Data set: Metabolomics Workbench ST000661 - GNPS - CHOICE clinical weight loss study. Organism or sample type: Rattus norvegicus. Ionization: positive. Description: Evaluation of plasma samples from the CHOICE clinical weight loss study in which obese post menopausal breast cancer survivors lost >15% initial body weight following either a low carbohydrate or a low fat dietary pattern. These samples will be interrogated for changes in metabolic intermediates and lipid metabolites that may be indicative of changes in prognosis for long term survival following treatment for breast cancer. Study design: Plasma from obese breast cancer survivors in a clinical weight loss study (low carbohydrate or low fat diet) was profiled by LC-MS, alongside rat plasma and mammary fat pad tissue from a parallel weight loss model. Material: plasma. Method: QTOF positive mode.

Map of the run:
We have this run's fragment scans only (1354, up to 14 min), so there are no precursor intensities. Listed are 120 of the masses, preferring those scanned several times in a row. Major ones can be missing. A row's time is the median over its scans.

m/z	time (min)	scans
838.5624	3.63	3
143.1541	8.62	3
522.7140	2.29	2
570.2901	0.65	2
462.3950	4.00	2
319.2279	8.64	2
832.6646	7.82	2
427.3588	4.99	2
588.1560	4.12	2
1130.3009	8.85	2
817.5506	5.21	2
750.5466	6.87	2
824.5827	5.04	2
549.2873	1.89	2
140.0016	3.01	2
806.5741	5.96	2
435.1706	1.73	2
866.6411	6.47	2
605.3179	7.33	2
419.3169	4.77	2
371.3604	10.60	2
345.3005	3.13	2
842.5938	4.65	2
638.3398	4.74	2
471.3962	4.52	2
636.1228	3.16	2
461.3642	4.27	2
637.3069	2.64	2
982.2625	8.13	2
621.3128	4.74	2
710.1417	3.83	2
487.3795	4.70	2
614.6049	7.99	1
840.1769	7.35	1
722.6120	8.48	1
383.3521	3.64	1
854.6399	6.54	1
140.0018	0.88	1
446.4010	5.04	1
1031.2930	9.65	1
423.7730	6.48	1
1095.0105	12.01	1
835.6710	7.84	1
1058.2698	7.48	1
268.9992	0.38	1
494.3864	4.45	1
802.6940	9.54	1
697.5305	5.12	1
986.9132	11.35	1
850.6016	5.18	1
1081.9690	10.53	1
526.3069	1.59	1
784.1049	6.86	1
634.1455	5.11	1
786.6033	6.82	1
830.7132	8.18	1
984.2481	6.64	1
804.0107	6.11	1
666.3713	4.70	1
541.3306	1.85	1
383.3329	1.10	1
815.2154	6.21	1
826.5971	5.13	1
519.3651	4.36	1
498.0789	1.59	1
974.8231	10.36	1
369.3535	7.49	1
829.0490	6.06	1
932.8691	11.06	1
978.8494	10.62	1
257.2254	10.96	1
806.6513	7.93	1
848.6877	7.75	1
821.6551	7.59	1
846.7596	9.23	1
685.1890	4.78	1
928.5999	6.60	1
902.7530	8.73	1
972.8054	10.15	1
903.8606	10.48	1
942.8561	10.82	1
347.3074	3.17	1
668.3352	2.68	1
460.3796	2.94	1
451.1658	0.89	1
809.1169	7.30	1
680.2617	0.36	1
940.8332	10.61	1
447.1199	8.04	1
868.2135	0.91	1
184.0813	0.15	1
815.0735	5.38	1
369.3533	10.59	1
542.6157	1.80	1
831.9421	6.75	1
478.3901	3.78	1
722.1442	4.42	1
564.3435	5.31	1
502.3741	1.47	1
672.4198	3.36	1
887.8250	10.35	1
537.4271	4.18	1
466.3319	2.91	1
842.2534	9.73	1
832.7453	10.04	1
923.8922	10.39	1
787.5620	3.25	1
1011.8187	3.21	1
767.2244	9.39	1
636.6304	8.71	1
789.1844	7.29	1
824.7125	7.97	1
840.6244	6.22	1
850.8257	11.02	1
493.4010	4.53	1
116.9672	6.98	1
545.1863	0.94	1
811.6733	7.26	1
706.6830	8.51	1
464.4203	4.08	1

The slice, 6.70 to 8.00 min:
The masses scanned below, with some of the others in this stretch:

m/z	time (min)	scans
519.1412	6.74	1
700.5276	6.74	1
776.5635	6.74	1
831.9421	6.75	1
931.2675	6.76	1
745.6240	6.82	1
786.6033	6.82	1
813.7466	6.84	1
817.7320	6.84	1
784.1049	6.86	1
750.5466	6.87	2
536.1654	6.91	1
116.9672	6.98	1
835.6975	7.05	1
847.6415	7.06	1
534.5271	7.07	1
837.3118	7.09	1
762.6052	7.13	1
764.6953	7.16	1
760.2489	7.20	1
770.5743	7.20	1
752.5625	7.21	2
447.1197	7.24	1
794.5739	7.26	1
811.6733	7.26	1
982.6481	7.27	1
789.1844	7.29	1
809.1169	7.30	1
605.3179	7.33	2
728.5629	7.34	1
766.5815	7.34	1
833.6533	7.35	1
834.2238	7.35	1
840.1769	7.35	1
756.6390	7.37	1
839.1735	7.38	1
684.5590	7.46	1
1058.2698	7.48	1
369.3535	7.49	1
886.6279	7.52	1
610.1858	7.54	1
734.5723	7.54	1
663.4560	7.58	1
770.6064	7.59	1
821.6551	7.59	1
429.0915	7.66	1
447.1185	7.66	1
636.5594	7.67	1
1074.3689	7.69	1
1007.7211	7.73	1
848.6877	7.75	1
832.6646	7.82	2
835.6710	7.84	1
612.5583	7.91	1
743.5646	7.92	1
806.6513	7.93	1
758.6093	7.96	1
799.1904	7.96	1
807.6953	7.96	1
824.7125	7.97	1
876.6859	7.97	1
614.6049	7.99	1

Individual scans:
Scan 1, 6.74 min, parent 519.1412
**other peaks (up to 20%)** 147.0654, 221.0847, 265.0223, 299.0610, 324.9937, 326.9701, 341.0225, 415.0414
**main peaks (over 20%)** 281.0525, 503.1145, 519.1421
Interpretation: Likely siloxane background ion. (p = 0.95)

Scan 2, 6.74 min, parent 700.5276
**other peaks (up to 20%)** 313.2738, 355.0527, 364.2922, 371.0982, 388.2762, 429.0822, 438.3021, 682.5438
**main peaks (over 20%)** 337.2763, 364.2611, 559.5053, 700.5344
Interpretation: A weak lead: PE O-34:3, C39H74NO7P, [M+H]+. (p = 0.55).
Peak assignments:
  700.5344 C39H75NO7P+ precursor
  438.3021 C21H45NO6P+
  364.2611 C18H39NO4P+
  337.2763 C21H37O3+
  313.2738 C19H37O3+

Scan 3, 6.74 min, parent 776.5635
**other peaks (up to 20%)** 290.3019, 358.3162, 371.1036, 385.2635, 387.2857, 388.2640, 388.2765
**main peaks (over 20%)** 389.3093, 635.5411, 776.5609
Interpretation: C45H79NO7P+; most likely C45H78NO7P as [M+H]+. No structure assigned. (p = 0.93). Likely class: Glycerophospholipids.
Peak assignments:
  776.5609 C45H79NO7P+ precursor
  635.5411 C43H71O3+
  389.3093 C28H39N+•
  371.1036 C20H20O5P+

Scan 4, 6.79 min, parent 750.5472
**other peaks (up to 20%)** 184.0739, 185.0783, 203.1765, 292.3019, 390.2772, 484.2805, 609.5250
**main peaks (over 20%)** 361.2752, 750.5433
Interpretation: Ion formula C43H77NO7P+; adduct and structure open. (p = 0.99). Likely class: Glycerophospholipids.
Peak assignments:
  750.5433 C43H77NO7P+ precursor
  609.5250 C41H69O3+
  484.2805 C25H43NO6P+
  390.2772 C20H41NO4P+
  361.2752 C23H37O3+
  292.3019 C20H38N+
  184.0739 C5H15NO4P+

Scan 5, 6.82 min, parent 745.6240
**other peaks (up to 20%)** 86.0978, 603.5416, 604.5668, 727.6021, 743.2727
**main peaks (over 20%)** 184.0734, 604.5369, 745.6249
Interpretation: Fragments are those of a sphingomyelin. Mass fits SM 37:1;O2, C42H85N2O6P, as [M+H]+. Only the total of carbons and double bonds is known.
Peak assignments:
  745.6249 C42H86N2O6P+ precursor
  604.5668 C39H74NO3+
  184.0734 C5H15NO4P+
  86.0978 C5H12N+

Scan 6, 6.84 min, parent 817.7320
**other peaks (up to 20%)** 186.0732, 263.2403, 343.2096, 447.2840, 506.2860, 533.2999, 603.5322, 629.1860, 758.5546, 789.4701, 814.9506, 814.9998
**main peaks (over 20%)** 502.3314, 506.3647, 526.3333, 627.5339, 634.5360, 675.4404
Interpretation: Tentative composition C52H97O6+.

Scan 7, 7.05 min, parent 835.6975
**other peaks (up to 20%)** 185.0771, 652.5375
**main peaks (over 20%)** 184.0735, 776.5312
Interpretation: Tentative composition C46H96N2O8P+. (p = 0.78).
Peak assignments:
  184.0735 C5H15NO4P+

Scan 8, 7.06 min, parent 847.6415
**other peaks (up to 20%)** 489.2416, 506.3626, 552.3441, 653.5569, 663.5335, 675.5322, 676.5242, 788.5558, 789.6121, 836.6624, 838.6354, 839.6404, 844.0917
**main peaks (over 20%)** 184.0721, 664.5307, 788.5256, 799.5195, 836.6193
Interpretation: Tentative composition C50H89NO7P+. What was isolated is the M+1 isotope of that ion.

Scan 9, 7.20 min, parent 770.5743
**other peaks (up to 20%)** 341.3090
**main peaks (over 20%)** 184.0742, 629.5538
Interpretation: Ion formula C43H81NO8P+; adduct and structure open. (p = 1.00). Likely class: Glycerophospholipids.
Peak assignments:
  629.5538 C41H73O4+
  184.0742 C5H15NO4P+

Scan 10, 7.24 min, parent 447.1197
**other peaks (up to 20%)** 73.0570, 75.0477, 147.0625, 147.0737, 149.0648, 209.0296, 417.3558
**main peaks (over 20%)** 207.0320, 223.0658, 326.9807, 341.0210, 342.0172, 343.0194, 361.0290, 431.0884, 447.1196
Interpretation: Likely metal adduct ion. (p = 0.56)

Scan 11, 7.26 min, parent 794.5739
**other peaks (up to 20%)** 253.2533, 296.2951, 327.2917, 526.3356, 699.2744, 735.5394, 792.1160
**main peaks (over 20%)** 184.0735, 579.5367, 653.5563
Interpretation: Ion formula C45H81NO8P+; adduct and structure open. (p = 0.99). Likely class: Glycerophospholipids.
Peak assignments:
  735.5394 C43H76O7P+
  653.5563 C43H73O4+
  579.5367 C37H71O4+
  327.2917 C20H39O3+
  296.2951 C19H38NO+
  253.2533 C17H33O+
  184.0735 C5H15NO4P+

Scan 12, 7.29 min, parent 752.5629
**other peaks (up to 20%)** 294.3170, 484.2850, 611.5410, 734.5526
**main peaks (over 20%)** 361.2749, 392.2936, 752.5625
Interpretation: [M+H]+ of PE O-38:5, C43H78NO7P. (p = 0.99).
Peak assignments:
  752.5625 C43H79NO7P+ precursor
  734.5526 C43H77NO6P+
  611.5410 C41H71O3+
  484.2850 C25H43NO6P+
  361.2749 C23H37O3+
  294.3170 C20H40N+

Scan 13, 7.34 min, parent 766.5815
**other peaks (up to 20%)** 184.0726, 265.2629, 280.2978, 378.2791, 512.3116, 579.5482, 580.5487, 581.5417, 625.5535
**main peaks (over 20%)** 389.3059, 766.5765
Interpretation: Ion formula C44H81NO7P+; adduct and structure open. (p = 0.99). Likely class: Glycerophospholipids.
Peak assignments:
  766.5765 C44H81NO7P+ precursor
  625.5535 C42H73O3+
  580.5487 C40H70NO+
  579.5482 C41H71O+
  512.3116 C27H47NO6P+
  389.3059 C25H41O3+
  184.0726 C5H15NO4P+

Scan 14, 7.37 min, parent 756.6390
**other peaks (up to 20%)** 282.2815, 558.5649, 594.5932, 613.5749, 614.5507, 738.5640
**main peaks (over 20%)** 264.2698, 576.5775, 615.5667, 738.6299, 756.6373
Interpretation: The fragments point to hexosylceramide: HexCer 18:1;O2/20:0, C44H85NO8, [M+H]+. Double-bond positions are not determined.
Peak assignments:
  756.6373 C44H86NO8+ precursor
  738.6299 C44H84NO7+
  613.5749 C38H77O5+
  558.5649 C38H72NO+
  282.2815 C18H36NO+
  264.2698 C18H34N+

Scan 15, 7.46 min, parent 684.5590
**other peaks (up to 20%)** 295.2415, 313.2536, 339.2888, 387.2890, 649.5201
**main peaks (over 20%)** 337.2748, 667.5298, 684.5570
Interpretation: [M+NH4]+ of DG 18:2_22:5, C43H70O5 (rule-based lipid annotation). Chain lengths come from the fragments; sn-positions and double-bond positions are open.
Peak assignments:
  684.5570 C43H74NO5+ precursor
  667.5298 C43H71O5+
  649.5201 C43H69O4+
  387.2890 C25H39O3+
  339.2888 C21H39O3+
  337.2748 C21H37O3+
  313.2536 C22H33O+
  295.2415 C22H31+

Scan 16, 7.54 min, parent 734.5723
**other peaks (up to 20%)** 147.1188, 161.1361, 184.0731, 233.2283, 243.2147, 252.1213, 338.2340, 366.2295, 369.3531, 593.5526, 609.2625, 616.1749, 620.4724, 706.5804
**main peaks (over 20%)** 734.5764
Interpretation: Precursor ion composition C40H81NO8P+; no structure assigned.
Peak assignments:
  734.5764 C40H81NO8P+ precursor
  706.5804 C39H81NO7P+
  593.5526 C38H73O4+
  369.3531 C27H45+
  366.2295 C20H32NO5+
  338.2340 C19H32NO4+
  233.2283 C17H29+
  184.0731 C5H15NO4P+

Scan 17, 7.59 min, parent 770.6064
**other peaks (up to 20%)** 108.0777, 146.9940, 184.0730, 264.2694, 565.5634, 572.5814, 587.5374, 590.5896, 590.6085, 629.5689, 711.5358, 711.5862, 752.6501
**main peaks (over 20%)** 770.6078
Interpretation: C42H86NNaO7P+; most likely C42H86NO7P as [M+Na]+. No structure assigned. (p = 0.75). Likely class: Glycerophospholipids.
Peak assignments:
  770.6078 C42H86NNaO7P+ precursor
  711.5358 C39H77NaO7P+
  572.5814 C39H74NO+
  565.5634 C40H71N+•
  264.2694 C18H34N+
  108.0777 C5H11NNa+

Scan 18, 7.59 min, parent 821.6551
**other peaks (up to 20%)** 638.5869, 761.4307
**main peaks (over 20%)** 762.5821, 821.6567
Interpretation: [M+Na]+ of SM 41:2;O2, C46H91N2O6P. (p = 0.98).
Peak assignments:
  821.6567 C46H91N2NaO6P+ precursor
  762.5821 C43H82NNaO6P+

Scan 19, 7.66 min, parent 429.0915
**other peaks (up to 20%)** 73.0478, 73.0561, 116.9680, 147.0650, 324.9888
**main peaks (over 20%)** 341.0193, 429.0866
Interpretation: Likely siloxane background ion. (p = 0.95)

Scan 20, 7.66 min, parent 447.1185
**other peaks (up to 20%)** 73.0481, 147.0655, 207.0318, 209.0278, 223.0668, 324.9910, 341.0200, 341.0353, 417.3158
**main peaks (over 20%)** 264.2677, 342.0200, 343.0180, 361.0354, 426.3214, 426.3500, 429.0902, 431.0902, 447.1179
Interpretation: Likely metal adduct ion. (p = 0.56)

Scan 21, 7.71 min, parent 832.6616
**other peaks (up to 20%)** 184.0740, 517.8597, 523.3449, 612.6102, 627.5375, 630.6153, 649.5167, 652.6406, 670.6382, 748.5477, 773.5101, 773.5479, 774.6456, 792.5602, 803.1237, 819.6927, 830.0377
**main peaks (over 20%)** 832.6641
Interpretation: Tentative composition C48H91NNaO8+. This ion alone may not settle the call.

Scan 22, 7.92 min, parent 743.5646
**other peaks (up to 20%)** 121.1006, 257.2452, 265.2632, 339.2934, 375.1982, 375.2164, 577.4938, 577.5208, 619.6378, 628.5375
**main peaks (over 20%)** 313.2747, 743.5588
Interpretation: Tentative composition C42H80O8P+. (p = 0.52).
Peak assignments:
  743.5588 C42H80O8P+ precursor
  577.5208 C37H69O4+
  313.2747 C19H37O3+
  121.1006 C9H13+

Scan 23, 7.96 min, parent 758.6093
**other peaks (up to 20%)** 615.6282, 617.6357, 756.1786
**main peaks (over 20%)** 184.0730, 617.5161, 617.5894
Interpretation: Ion formula C43H85NO7P+; adduct and structure open. (p = 0.98). Likely class: Glycerophospholipids.
Peak assignments:
  617.5894 C41H77O3+
  184.0730 C5H15NO4P+

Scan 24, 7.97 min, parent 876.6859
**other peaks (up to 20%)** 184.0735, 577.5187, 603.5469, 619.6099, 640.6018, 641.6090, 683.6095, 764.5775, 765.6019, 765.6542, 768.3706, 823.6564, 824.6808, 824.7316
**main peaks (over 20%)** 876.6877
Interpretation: ether phosphatidylcholine; PC O-44:6; C52H94NO7P; [M+H]+. Only the total of carbons and double bonds is known.
Peak assignments:
  876.6877 C52H95NO7P+ precursor
  823.6564 C49H92O7P+
  765.6542 C47H90O5P+
  603.5469 C36H76O4P+
  577.5187 C37H69O4+
  184.0735 C5H15NO4P+

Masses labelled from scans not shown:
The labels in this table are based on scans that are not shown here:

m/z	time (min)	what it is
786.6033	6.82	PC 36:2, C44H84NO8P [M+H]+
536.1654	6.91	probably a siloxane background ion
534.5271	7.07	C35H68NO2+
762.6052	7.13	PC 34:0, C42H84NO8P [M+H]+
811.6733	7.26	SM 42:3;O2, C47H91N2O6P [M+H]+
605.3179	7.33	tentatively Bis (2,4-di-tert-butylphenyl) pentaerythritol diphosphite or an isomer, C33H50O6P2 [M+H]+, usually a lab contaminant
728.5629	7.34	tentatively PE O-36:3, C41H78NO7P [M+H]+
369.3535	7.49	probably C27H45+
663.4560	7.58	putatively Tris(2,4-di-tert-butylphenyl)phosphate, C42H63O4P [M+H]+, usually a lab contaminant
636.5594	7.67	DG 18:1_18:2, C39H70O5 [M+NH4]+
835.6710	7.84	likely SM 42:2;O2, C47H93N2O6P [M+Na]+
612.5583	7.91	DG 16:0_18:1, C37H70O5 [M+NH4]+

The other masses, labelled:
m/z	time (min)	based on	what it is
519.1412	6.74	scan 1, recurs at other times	probably a siloxane background ion (perhaps background, or a peak's tail)
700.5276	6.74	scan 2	tentatively PE O-34:3, C39H74NO7P [M+H]+
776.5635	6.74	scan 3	probably C45H78NO7P [M+H]+
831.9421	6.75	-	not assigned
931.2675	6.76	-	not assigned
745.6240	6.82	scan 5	SM 37:1;O2, C42H85N2O6P [M+H]+
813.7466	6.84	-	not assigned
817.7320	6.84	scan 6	tentatively C52H97O6+
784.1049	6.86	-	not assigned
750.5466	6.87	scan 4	C43H77NO7P+
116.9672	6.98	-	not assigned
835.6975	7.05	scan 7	tentatively C46H96N2O8P+
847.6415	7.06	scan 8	perhaps an isotope peak of C50H89NO7P+
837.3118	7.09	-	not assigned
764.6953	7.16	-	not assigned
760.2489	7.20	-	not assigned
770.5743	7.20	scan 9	C43H81NO8P+
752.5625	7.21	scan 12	PE O-38:5, C43H78NO7P [M+H]+
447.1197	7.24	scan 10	probably a metal adduct ion
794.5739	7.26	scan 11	C45H81NO8P+
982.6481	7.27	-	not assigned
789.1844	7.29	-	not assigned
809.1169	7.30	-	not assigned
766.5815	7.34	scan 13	C44H81NO7P+
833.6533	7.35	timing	probably [M+Na]+ of the molecule that gives 811.6733 (SM 42:3;O2)
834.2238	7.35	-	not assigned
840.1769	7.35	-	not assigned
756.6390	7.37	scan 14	HexCer 18:1;O2/20:0, C44H85NO8 [M+H]+
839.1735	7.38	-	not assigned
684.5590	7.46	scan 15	DG 18:2_22:5, C43H70O5 [M+NH4]+
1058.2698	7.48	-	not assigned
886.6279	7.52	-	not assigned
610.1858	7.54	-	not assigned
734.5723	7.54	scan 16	C40H81NO8P+
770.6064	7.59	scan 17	probably C42H86NO7P [M+Na]+
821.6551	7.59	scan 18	SM 41:2;O2, C46H91N2O6P [M+Na]+
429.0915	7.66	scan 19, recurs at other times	probably a siloxane background ion (perhaps background, or a peak's tail)
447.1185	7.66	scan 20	probably a metal adduct ion
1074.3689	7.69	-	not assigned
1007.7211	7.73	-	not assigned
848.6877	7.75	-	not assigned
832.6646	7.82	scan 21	tentatively C48H91NNaO8+
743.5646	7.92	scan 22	tentatively C42H80O8P+
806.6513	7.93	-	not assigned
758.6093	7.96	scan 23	C43H85NO7P+
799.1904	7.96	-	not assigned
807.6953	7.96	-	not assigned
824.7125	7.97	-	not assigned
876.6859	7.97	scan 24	PC O-44:6, C52H94NO7P [M+H]+
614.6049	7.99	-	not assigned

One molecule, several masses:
- At 7.26 min, 2 masses probably come from one molecule, SM 42:3;O2 (C47H91N2O6P): 811.6733 [M+H]+ and 833.6533 [M+Na]+.